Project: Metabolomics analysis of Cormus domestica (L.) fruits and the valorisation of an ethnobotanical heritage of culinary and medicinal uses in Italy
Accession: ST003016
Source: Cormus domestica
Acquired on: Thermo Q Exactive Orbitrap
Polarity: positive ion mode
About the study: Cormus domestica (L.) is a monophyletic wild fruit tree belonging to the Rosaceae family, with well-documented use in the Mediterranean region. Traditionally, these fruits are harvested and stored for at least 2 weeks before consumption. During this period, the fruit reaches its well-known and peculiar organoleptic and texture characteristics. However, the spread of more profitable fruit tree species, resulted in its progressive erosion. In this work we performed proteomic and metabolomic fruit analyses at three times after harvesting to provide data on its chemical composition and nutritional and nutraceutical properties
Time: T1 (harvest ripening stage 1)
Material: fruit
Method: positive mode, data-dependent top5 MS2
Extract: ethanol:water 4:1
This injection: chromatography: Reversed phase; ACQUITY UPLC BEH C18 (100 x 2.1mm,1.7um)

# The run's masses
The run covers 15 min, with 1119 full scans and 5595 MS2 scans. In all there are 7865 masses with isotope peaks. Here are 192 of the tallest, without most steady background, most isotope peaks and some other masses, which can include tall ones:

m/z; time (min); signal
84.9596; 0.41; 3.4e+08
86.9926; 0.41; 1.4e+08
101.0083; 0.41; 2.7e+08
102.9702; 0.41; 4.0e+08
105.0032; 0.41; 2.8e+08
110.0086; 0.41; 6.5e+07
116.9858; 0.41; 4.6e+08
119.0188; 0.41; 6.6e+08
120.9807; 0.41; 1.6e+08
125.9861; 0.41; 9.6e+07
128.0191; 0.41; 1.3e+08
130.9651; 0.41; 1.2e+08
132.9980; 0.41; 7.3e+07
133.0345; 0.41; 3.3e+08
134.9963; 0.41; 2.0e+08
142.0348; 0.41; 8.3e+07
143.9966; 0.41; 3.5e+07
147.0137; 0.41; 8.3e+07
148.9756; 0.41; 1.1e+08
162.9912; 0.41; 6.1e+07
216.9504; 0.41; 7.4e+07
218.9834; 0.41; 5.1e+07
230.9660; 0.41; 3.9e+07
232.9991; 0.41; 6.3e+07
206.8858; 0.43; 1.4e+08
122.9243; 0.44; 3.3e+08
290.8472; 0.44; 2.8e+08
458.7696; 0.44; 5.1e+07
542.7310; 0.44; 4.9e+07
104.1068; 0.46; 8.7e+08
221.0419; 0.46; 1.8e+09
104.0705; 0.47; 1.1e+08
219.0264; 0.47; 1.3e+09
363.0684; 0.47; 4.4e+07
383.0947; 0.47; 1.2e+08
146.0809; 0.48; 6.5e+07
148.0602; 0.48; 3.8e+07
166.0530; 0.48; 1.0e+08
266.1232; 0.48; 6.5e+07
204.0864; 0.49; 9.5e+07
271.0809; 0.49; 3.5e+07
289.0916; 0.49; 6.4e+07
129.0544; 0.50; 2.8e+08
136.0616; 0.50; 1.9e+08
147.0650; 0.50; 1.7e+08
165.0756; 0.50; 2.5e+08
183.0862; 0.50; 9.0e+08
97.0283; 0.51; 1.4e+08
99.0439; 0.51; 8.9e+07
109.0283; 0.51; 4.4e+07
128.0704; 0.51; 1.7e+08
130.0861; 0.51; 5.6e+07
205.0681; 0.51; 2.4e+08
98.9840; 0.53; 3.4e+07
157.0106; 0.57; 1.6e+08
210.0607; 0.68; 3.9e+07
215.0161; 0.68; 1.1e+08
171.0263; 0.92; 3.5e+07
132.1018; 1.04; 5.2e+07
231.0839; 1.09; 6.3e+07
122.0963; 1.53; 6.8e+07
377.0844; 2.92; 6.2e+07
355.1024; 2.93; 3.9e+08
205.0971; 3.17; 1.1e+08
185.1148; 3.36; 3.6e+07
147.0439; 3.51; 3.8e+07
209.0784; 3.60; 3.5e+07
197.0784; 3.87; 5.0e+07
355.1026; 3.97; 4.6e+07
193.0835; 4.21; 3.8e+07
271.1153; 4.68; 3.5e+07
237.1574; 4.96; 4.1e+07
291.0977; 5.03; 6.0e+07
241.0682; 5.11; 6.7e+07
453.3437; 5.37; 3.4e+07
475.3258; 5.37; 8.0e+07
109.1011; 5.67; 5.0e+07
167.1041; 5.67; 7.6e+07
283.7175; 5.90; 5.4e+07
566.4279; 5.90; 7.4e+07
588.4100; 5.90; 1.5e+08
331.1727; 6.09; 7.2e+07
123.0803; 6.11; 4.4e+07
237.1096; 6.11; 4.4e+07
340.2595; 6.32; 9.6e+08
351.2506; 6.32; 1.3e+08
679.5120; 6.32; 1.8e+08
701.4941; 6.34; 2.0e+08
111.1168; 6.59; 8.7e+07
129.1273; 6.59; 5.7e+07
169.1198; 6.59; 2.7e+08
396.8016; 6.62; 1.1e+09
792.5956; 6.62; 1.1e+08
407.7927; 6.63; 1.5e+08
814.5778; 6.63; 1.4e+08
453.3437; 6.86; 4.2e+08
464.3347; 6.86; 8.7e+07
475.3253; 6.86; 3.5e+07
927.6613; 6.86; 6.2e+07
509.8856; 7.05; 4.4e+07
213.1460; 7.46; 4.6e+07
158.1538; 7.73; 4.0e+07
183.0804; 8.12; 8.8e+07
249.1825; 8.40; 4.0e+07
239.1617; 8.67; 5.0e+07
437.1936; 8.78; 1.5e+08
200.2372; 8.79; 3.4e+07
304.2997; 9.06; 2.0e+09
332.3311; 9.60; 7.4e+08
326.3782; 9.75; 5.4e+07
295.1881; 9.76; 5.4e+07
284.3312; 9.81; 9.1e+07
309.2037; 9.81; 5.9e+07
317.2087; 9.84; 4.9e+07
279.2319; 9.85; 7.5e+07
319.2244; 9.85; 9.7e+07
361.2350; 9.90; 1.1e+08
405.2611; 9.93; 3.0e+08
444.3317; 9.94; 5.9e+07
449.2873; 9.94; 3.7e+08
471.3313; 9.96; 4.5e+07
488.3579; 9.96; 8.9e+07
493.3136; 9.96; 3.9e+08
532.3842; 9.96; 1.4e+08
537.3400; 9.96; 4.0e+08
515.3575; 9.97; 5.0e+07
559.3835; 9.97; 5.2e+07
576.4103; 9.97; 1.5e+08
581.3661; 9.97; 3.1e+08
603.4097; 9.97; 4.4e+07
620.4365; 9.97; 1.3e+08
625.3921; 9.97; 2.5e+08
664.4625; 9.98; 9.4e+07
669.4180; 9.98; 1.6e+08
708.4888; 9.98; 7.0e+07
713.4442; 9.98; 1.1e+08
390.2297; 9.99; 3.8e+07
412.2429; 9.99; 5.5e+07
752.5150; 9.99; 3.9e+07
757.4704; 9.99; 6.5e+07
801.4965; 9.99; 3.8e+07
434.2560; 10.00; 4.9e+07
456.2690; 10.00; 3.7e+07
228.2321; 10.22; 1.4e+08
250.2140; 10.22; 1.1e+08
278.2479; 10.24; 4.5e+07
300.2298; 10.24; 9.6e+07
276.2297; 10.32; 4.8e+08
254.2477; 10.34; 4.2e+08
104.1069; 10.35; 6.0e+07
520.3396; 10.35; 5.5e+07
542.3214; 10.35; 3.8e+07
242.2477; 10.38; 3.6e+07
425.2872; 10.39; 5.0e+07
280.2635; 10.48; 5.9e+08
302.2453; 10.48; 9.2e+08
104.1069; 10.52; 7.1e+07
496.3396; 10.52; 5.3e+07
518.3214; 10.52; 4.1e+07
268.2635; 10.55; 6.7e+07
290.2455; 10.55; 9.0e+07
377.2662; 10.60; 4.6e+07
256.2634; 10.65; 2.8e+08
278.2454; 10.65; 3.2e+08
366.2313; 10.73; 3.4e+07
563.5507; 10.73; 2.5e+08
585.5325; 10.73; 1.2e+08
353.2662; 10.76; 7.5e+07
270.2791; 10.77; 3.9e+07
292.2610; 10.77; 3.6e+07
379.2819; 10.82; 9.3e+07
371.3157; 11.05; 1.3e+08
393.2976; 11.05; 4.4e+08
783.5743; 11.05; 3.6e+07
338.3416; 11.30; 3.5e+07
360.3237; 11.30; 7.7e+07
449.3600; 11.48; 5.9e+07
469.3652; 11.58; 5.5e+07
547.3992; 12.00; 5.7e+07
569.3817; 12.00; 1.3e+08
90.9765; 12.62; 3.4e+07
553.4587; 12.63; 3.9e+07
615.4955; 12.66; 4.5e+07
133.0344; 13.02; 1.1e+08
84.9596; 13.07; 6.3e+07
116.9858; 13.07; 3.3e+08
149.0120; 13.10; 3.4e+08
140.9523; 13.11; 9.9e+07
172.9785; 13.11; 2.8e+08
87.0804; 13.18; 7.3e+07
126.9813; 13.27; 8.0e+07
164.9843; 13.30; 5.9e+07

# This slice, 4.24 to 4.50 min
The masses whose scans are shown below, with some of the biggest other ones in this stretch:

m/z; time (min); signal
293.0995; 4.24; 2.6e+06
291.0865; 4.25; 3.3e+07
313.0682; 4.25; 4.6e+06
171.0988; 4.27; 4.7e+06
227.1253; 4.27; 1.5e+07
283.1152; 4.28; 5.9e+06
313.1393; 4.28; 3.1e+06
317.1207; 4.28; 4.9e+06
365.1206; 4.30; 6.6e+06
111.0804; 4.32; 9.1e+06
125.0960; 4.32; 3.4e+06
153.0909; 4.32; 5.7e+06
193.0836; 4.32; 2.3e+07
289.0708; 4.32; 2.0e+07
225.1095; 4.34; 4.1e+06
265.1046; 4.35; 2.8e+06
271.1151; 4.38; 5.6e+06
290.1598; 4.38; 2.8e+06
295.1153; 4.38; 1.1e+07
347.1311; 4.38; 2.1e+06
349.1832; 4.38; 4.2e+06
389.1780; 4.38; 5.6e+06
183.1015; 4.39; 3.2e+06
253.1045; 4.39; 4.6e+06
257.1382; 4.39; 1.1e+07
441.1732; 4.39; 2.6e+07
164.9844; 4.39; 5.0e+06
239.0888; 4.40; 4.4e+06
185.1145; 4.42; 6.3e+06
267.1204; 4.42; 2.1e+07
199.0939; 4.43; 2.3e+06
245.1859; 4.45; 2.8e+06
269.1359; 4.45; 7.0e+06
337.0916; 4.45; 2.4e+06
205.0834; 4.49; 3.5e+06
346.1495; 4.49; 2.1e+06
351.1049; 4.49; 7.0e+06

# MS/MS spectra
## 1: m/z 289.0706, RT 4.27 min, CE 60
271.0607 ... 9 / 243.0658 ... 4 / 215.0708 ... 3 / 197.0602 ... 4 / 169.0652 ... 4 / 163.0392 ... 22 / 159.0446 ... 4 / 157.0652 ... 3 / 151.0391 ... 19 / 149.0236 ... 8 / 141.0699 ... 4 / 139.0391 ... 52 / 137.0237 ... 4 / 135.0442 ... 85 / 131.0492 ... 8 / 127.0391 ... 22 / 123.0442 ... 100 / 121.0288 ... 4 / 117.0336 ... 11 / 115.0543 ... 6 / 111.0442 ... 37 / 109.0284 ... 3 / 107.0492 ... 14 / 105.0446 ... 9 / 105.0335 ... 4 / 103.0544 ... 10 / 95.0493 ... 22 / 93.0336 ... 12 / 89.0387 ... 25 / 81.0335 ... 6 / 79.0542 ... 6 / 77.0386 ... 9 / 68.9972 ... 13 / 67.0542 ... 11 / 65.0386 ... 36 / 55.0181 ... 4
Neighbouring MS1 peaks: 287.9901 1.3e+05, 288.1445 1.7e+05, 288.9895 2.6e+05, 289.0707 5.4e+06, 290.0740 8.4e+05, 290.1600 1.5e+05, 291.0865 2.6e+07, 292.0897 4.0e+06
C15H13O6+; most likely C15H12O6 as [M+H]+. No structure assigned.
Candidates for C15H12O6 [M+H]+, with the chance of each:
  2-(3,4-dihydroxyphenyl)-2H-chromene-3,5,7-triol, OC1=Cc2c(O)cc(O)cc2OC1c1ccc(O)c(O)c1, p=11%
  O=C1Oc2cc(O)cc(O)c2CC1c1ccc(O)cc1O, p=3%
  2-(2,6-dihydroxyphenyl)-5,7-dihydroxy-4H-chromen-3-one, O=C1Cc2c(O)cc(O)cc2OC1c1c(O)cccc1O, p=3%
  not listed, p=83%
Assigned peaks:
  55.0181: C3H3O+
  65.0386: C5H5+
  67.0542: C5H7+
  68.9972: C3HO2+
  77.0386: C6H5+
  79.0542: C6H7+
  81.0335: C5H5O+
  89.0387: C7H5+
  93.0336: C6H5O+
  95.0493: C6H7O+
  103.0544: C8H7+
  107.0492: C7H7O+
  111.0442: C6H7O2+
  115.0543: C9H7+
  117.0336: C8H5O+
  123.0442: C7H7O2+
  127.0391: C6H7O3+
  131.0492: C9H7O+
  135.0442: C8H7O2+
  137.0237: C7H5O3+
  139.0391: C7H7O3+
  149.0236: C8H5O3+
  151.0391: C8H7O3+
  163.0392: C9H7O3+
  169.0652: C12H9O+
  243.0658: C14H11O4+ loss of CH2O2
  271.0607: C15H11O5+ loss of H2O

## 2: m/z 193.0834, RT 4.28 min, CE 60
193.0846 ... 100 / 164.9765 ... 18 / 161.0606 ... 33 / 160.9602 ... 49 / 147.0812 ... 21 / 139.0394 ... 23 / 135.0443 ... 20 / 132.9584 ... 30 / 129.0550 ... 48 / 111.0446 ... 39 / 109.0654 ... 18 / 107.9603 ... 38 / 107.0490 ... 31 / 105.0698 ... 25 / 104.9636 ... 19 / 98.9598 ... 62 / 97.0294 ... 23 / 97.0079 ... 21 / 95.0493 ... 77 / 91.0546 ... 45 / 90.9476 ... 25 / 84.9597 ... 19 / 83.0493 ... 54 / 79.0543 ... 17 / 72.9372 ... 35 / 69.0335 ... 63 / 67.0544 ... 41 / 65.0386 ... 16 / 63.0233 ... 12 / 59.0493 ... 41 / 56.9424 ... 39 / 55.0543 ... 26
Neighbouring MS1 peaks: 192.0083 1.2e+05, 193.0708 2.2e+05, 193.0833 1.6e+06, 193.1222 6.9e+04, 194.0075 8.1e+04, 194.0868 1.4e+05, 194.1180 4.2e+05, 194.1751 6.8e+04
C9H14NaO3+; most likely C9H14O3 as [M+Na]+. No structure assigned. This ion alone may not settle the call.
Assigned peaks:
  55.0543: C4H7+
  59.0493: C3H7O+
  63.0233: C5H3+
  65.0386: C5H5+
  67.0544: C5H7+
  69.0335: C4H5O+
  79.0543: C6H7+
  83.0493: C5H7O+
  91.0546: C7H7+
  95.0493: C6H7O+ loss of C3H7NaO2
  97.0294: C5H5O2+ loss of C4H9NaO
  105.0698: C8H9+
  107.0490: C7H7O+
  109.0654: C7H9O+ loss of C2H5NaO2
  111.0446: C6H7O2+ loss of C3H7NaO
  129.0550: C6H9O3+ loss of C3H5Na
  193.0846: precursor

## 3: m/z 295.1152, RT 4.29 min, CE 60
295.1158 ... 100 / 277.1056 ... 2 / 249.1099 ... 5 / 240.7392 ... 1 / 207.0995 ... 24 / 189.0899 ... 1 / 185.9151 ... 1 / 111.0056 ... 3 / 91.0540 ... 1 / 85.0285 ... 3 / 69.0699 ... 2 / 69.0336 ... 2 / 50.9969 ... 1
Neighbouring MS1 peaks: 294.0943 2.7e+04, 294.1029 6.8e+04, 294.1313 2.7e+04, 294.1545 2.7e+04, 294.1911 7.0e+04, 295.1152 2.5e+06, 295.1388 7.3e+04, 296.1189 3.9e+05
C13H20NaO6+; most likely C13H20O6 as [M+Na]+. No structure assigned.
Assigned peaks:
  69.0336: C4H5O+
  69.0699: C5H9+
  85.0285: C4H5O2+
  91.0540: C7H7+
  111.0056: C3H4NaO3+
  207.0995: C10H16NaO3+ loss of C3H4O3
  249.1099: C12H18NaO4+ loss of CH2O2
  277.1056: C13H18NaO5+ loss of H2O
  295.1158: precursor

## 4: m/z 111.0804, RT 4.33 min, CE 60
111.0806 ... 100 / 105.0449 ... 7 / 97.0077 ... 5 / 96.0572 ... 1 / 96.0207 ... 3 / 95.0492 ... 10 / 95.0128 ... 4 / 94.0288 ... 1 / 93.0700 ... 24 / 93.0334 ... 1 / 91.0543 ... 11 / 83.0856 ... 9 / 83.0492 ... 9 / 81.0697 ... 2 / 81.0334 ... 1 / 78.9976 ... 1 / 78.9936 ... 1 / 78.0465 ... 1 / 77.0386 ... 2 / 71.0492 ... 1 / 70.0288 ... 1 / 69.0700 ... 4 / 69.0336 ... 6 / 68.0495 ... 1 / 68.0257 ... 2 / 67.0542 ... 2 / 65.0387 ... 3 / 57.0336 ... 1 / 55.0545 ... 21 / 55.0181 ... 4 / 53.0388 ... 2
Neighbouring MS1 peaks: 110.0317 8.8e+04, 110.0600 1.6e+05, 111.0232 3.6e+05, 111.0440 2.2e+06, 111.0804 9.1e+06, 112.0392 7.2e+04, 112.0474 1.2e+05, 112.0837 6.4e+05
Ion formula C7H11O+; adduct and structure open. May be an in-source fragment.
Assigned peaks:
  53.0388: C4H5+ loss of C3H6O
  55.0181: C3H3O+ loss of C4H8
  55.0545: C4H7+ loss of C3H4O
  65.0387: C5H5+ loss of C2H6O
  67.0542: C5H7+ loss of C2H4O
  69.0336: C4H5O+ loss of C3H6
  69.0700: C5H9+ loss of C2H2O
  77.0386: C6H5+
  81.0334: C5H5O+ loss of C2H6
  81.0697: C6H9+ loss of CH2O
  83.0492: C5H7O+ loss of C2H4
  83.0856: C6H11+ loss of CO
  93.0700: C7H9+ loss of H2O
  95.0492: C6H7O+ loss of CH4
  111.0806: precursor

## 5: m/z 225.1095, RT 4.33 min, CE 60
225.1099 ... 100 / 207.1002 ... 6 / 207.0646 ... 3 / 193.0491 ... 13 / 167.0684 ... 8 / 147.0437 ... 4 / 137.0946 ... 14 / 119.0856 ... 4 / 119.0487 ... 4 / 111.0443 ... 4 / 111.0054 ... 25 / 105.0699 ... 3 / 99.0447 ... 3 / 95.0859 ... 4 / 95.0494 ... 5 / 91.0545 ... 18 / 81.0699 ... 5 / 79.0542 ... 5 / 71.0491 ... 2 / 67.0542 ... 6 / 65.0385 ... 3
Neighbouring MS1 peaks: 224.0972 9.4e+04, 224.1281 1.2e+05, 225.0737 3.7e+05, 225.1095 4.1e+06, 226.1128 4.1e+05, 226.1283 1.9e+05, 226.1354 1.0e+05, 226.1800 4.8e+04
C10H18NaO4+; most likely C10H18O4 as [M+Na]+. No structure assigned.
Assigned peaks:
  65.0385: C5H5+
  67.0542: C5H7+
  71.0491: C4H7O+
  79.0542: C6H7+
  81.0699: C6H9+
  91.0545: C7H7+
  95.0494: C6H7O+
  95.0859: C7H11+
  99.0447: C5H7O2+
  105.0699: C8H9+
  111.0054: C3H4NaO3+
  111.0443: C6H7O2+
  119.0487: C8H7O+
  119.0856: C9H11+
  137.0946: C7H14NaO+ loss of C3H4O3
  167.0684: C7H12NaO3+ loss of C3H6O
  207.1002: C10H16NaO3+ loss of H2O
  225.1099: precursor

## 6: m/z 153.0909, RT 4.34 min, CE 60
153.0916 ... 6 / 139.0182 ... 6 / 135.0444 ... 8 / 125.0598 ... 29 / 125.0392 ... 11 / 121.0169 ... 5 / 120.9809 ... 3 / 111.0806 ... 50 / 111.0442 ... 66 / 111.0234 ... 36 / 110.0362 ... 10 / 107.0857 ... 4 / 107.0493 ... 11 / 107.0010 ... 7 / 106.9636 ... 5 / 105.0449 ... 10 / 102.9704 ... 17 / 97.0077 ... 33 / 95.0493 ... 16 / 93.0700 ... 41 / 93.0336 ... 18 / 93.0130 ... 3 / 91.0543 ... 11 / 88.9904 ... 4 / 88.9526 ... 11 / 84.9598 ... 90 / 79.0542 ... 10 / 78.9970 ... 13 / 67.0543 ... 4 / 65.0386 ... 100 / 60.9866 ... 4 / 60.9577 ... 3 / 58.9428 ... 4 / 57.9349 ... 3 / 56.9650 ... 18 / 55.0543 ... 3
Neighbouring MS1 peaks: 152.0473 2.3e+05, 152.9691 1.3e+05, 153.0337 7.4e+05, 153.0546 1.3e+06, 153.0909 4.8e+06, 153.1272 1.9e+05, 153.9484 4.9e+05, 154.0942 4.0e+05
Tentative composition C9H13O2+.
Assigned peaks:
  65.0386: C5H5+ loss of C4H8O2
  67.0543: C5H7+ loss of C4H6O2
  79.0542: C6H7+ loss of C3H6O2
  91.0543: C7H7+ loss of C2H6O2
  93.0336: C6H5O+ loss of C3H8O
  93.0700: C7H9+ loss of C2H4O2
  95.0493: C6H7O+ loss of C3H6O
  107.0493: C7H7O+ loss of C2H6O
  107.0857: C8H11+ loss of CH2O2
  110.0362: C6H6O2+•
  111.0442: C6H7O2+ loss of C3H6
  111.0806: C7H11O+ loss of C2H2O
  125.0598: C7H9O2+ loss of C2H4
  153.0916: precursor

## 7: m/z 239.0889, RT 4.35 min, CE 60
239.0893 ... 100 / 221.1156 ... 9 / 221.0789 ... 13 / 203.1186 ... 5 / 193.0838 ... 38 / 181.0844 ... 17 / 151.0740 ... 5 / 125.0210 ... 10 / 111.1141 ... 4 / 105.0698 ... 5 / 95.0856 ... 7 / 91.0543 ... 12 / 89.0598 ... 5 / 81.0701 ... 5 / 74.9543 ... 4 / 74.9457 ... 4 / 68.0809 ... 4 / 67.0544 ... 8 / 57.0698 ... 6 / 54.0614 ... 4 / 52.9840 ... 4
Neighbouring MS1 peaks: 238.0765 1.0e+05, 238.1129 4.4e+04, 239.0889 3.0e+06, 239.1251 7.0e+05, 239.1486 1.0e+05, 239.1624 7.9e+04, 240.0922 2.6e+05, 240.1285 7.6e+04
C10H16NaO5+; most likely C10H16O5 as [M+Na]+. No structure assigned.
Assigned peaks:
  57.0698: C4H9+
  67.0544: C5H7+
  81.0701: C6H9+
  89.0598: C4H9O2+
  91.0543: C7H7+
  95.0856: C7H11+
  105.0698: C8H9+
  125.0210: C4H6NaO3+
  151.0740: C7H12NaO2+ loss of C3H4O3
  181.0844: C8H14NaO3+ loss of C2H2O2
  193.0838: C9H14NaO3+ loss of CH2O2
  221.0789: C10H14NaO4+ loss of H2O
  239.0893: precursor

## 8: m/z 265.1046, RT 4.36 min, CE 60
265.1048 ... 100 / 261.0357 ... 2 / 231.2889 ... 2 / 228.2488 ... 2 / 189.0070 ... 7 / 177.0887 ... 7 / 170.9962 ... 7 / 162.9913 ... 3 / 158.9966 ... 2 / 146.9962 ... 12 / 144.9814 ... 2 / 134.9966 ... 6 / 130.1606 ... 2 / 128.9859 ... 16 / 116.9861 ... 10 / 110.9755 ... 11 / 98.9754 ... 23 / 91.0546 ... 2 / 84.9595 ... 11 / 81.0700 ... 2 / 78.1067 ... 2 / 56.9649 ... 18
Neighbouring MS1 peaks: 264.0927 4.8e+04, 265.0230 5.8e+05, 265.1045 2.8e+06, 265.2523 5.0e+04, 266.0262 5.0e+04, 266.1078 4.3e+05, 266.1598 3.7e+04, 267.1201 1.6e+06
Tentative composition C12H18NaO5+. This ion alone may not settle the call. Much of the strong signal is not assigned to this ion.

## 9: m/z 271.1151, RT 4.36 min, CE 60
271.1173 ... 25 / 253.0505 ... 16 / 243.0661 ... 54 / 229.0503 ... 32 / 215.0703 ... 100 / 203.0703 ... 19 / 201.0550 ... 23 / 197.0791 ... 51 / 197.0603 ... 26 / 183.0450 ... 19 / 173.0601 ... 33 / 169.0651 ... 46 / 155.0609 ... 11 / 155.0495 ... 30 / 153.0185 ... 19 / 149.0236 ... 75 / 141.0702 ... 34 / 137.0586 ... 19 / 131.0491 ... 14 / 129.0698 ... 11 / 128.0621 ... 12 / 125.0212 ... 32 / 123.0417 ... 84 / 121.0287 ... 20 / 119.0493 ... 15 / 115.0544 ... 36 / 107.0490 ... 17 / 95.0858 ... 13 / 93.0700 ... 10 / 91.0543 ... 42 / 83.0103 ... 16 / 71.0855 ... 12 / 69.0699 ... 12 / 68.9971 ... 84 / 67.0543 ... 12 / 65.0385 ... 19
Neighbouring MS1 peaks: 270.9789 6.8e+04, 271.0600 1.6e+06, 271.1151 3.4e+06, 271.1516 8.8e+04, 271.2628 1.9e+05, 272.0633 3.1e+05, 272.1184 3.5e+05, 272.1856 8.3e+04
Tentative composition C11H20NaO6+. A better scan would help confirm this.
Assigned peaks:
  65.0385: C5H5+
  67.0543: C5H7+
  68.9971: C3HO2+
  69.0699: C5H9+
  71.0855: C5H11+
  83.0103: C2H4NaO2+
  91.0543: C7H7+
  93.0700: C7H9+
  95.0858: C7H11+
  107.0490: C7H7O+
  115.0544: C9H7+
  119.0493: C8H7O+
  121.0287: C7H5O2+
  123.0417: C5H8NaO2+
  125.0212: C4H6NaO3+
  128.0621: C10H8+•
  129.0698: C10H9+
  131.0491: C9H7O+
  141.0702: C11H9+
  197.0791: C8H14NaO4+ loss of C3H6O2
  271.1173: precursor

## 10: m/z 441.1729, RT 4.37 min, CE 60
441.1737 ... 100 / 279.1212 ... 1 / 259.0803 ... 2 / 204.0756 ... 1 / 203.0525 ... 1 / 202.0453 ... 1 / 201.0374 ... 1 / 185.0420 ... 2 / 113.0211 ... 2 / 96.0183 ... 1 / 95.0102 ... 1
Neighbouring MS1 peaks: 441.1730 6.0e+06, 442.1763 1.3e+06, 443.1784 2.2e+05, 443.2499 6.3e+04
[M+Na]+ of C19H30O10; a weak lead is COc1cc(CCCO)ccc1OC(CO)COC1OC(CO)C(O)C(O)C1O or something close to it.
Candidates for C19H30O10 [M+Na]+, with the chance of each:
  COc1cc(CCCO)ccc1OC(CO)COC1OC(CO)C(O)C(O)C1O, p=18%
  CCC(O)c1ccc(OC(CO)COC2OC(CO)C(O)C(O)C2O)c(OC)c1, p=4%
  not listed, p=78%
Assigned peaks:
  95.0102: C3H4NaO2+
  113.0211: C3H6NaO3+
  185.0420: C6H10NaO5+
  201.0374: C6H10NaO6+
  203.0525: C6H12NaO6+
  204.0756: C10H13NaO3+•
  279.1212: C13H20NaO5+
  441.1737: precursor

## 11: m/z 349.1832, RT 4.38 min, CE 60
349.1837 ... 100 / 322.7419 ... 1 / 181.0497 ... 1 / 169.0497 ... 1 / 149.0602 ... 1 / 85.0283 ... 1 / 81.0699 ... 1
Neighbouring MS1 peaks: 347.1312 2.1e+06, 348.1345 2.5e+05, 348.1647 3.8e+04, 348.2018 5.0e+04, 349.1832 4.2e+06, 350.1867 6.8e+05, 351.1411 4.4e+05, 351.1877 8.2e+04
Likely heptaethylene glycol, OCCOCCOCCOCCOCCOCCOCCO (C14H30O8, [M+Na]+). This ion alone may not settle the call.
Assigned peaks:
  81.0699: C6H9+
  85.0283: C4H5O2+
  149.0602: C9H9O2+
  169.0497: C8H9O4+
  349.1837: precursor

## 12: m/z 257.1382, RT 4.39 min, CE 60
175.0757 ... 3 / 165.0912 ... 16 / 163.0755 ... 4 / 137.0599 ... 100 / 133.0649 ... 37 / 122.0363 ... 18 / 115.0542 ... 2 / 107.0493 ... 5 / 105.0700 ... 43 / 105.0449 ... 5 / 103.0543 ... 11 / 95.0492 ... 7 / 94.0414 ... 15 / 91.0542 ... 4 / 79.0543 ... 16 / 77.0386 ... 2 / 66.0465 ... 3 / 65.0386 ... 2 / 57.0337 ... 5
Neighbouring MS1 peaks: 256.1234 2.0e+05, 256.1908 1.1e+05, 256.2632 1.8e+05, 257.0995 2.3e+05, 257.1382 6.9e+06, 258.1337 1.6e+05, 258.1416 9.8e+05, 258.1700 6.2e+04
C13H21O5+; most likely C13H20O5 as [M+H]+. No structure assigned.
Candidates for C13H20O5 [M+H]+, with the chance of each:
  2-[4-(3-Hydroxypropyl)-2-methoxyphenoxy]-1,3-propanediol, COc1cc(CCCO)ccc1OC(CO)CO, p=50%
  not listed, p=50%
Assigned peaks:
  57.0337: C3H5O+
  79.0543: C6H7+
  94.0414: C6H6O+•
  95.0492: C6H7O+
  103.0543: C8H7+
  105.0700: C8H9+
  107.0493: C7H7O+
  122.0363: C7H6O2+•
  133.0649: C9H9O+
  137.0599: C8H9O2+
  165.0912: C10H13O2+ loss of C3H8O3

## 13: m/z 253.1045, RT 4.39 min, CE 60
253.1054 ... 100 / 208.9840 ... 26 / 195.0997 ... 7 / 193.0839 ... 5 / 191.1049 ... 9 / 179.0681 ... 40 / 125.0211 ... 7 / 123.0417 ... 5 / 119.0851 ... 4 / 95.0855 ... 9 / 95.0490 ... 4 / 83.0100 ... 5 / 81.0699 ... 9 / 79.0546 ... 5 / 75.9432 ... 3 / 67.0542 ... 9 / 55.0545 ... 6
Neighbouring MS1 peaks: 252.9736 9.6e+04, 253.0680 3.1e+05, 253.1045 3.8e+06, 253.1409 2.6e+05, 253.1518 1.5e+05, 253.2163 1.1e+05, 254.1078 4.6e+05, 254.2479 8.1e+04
C11H18NaO5+; most likely C11H18O5 as [M+Na]+. No structure assigned.
Assigned peaks:
  55.0545: C4H7+
  67.0542: C5H7+
  79.0546: C6H7+
  81.0699: C6H9+
  83.0100: C2H4NaO2+
  95.0490: C6H7O+
  95.0855: C7H11+
  119.0851: C9H11+
  123.0417: C5H8NaO2+
  125.0211: C4H6NaO3+
  179.0681: C8H12NaO3+ loss of C3H6O2
  191.1049: C10H16NaO2+ loss of CH2O3
  193.0839: C9H14NaO3+ loss of C2H4O2
  195.0997: C9H16NaO3+ loss of C2H2O2
  253.1054: precursor

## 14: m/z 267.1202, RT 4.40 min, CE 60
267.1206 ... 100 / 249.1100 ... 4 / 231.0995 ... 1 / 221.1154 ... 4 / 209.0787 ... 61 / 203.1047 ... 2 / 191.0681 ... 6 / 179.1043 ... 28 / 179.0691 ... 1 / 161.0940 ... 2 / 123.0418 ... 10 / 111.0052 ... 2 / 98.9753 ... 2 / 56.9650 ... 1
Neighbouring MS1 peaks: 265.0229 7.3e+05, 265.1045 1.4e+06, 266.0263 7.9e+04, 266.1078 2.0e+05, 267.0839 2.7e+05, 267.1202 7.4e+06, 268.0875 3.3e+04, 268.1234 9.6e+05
C12H20NaO5+; most likely C12H20O5 as [M+Na]+. No structure assigned.
Assigned peaks:
  123.0418: C5H8NaO2+
  179.1043: C9H16NaO2+ loss of C3H4O3
  191.0681: C9H12NaO3+ loss of C3H8O2
  209.0787: C9H14NaO4+ loss of C3H6O
  221.1154: C11H18NaO3+ loss of CH2O2
  249.1100: C12H18NaO4+ loss of H2O
  267.1206: precursor

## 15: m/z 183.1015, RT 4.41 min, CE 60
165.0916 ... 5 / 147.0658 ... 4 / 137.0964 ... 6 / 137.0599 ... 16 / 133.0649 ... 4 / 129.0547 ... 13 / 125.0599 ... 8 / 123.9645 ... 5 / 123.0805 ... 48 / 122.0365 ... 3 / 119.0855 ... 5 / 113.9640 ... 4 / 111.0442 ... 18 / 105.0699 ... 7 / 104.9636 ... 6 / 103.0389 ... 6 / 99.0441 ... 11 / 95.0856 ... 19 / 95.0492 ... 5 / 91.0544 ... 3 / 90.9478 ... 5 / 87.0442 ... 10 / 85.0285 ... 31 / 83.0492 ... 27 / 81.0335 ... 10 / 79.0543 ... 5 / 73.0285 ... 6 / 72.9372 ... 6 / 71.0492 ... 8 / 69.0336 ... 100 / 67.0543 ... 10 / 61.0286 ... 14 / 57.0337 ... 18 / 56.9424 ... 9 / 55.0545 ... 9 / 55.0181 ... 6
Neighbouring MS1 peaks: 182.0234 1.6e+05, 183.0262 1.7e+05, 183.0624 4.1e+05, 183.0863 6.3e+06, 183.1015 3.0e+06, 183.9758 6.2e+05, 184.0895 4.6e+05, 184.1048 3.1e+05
C10H15O3+; most likely C10H14O3 as [M+H]+. No structure assigned. The spectrum may be mixed.
Assigned peaks:
  55.0181: C3H3O+
  55.0545: C4H7+
  57.0337: C3H5O+
  61.0286: C2H5O2+
  67.0543: C5H7+
  69.0336: C4H5O+
  71.0492: C4H7O+
  73.0285: C3H5O2+
  79.0543: C6H7+
  81.0335: C5H5O+
  83.0492: C5H7O+
  85.0285: C4H5O2+ loss of C6H10O
  87.0442: C4H7O2+ loss of C6H8O
  95.0492: C6H7O+ loss of C4H8O2
  95.0856: C7H11+ loss of C3H4O3
  99.0441: C5H7O2+ loss of C5H8O
  103.0389: C4H7O3+ loss of C6H8
  105.0699: C8H9+ loss of C2H6O3
  111.0442: C6H7O2+ loss of C4H8O
  119.0855: C9H11+ loss of CH2O2 + H2O
  123.0805: C8H11O+ loss of C2H4O2
  125.0599: C7H9O2+ loss of C3H6O
  129.0547: C6H9O3+ loss of C4H6
  137.0599: C8H9O2+ loss of C2H6O
  137.0964: C9H13O+ loss of CH2O2
  165.0916: C10H13O2+ loss of H2O

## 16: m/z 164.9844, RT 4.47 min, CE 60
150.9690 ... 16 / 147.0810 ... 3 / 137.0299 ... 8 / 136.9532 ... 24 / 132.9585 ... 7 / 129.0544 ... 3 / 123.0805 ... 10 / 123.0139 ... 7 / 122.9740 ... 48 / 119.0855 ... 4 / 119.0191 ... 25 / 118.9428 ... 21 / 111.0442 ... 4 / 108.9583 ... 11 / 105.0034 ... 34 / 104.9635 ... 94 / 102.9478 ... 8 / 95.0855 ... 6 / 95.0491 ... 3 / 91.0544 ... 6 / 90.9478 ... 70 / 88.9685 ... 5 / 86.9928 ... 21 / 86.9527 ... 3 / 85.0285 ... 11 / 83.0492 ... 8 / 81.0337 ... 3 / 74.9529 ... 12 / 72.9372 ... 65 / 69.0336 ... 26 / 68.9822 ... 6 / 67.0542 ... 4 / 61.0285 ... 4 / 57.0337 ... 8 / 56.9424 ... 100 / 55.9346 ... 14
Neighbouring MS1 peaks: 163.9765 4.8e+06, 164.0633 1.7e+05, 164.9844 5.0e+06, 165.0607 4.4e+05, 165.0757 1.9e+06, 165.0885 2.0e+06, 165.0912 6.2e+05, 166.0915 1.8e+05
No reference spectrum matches. No formula scored well. Neutral losses: C2H2O to 122.9740, C2H4O2 to 104.9635. Low-mass fragments fit 85.0285 C4H5O2+, 69.0336 C4H5O+, 57.0337 C3H5O+. The spectrum may be mixed.

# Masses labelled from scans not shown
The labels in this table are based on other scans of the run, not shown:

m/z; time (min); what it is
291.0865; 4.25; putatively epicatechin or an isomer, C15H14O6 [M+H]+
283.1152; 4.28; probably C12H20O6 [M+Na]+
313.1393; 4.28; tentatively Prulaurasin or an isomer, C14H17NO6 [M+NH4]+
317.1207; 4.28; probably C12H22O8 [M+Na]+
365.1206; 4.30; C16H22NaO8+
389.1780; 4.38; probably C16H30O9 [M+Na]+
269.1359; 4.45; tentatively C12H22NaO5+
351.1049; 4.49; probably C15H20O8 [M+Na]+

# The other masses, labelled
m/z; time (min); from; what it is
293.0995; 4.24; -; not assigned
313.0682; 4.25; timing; probably [M+Na]+ of the molecule that gives 291.0865 (putatively epicatechin or an isomer)
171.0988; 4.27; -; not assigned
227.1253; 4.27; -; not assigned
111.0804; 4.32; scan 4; C7H11O+
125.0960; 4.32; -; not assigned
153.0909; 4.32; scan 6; tentatively C9H13O2+
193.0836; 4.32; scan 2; probably C9H14O3 [M+Na]+
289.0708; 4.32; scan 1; probably C15H12O6 [M+H]+
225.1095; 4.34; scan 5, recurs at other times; probably C10H18O4 [M+Na]+ (perhaps background, or a peak's tail)
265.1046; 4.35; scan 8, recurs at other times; tentatively C12H18NaO5+ (the spectrum may be mixed) (perhaps background, or a peak's tail)
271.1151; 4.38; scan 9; tentatively C11H20NaO6+
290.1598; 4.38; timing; probably [M+NH4]+ of the molecule that gives 295.1153 (C13H20O6)
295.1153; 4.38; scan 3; probably C13H20O6 [M+Na]+
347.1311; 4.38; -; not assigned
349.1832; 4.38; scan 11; likely heptaethylene glycol, C14H30O8 [M+Na]+, usually a lab contaminant
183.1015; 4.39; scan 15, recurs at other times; probably C10H14O3 [M+H]+ (the spectrum may be mixed) (perhaps background, or a peak's tail)
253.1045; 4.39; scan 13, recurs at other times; probably C11H18O5 [M+Na]+ (perhaps background, or a peak's tail)
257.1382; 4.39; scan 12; probably C13H20O5 [M+H]+
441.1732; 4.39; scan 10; tentatively COc1cc(CCCO)ccc1OC(CO)COC1OC(CO)C(O)C(O)C1O or an isomer, C19H30O10 [M+Na]+
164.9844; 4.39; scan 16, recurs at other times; not assigned (perhaps background, or a peak's tail)
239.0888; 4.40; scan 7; probably C10H16O5 [M+Na]+
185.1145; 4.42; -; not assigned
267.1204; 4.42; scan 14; probably C12H20O5 [M+Na]+
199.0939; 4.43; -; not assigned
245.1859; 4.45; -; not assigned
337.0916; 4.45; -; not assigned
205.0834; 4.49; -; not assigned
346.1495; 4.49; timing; probably [M+NH4]+ of the molecule that gives 351.1049 (C15H20O8)

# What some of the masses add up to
- At 4.25 min, 2 masses probably come from one molecule, putatively epicatechin or an isomer (C15H14O6): 291.0865 [M+H]+ and 313.0682 [M+Na]+.
- At 4.38 min, 2 masses probably come from one molecule, C13H20O6: 295.1153 [M+Na]+ and 290.1598 [M+NH4]+.
- At 4.49 min, 2 masses probably come from one molecule, C15H20O8: 351.1049 [M+Na]+ and 346.1495 [M+NH4]+.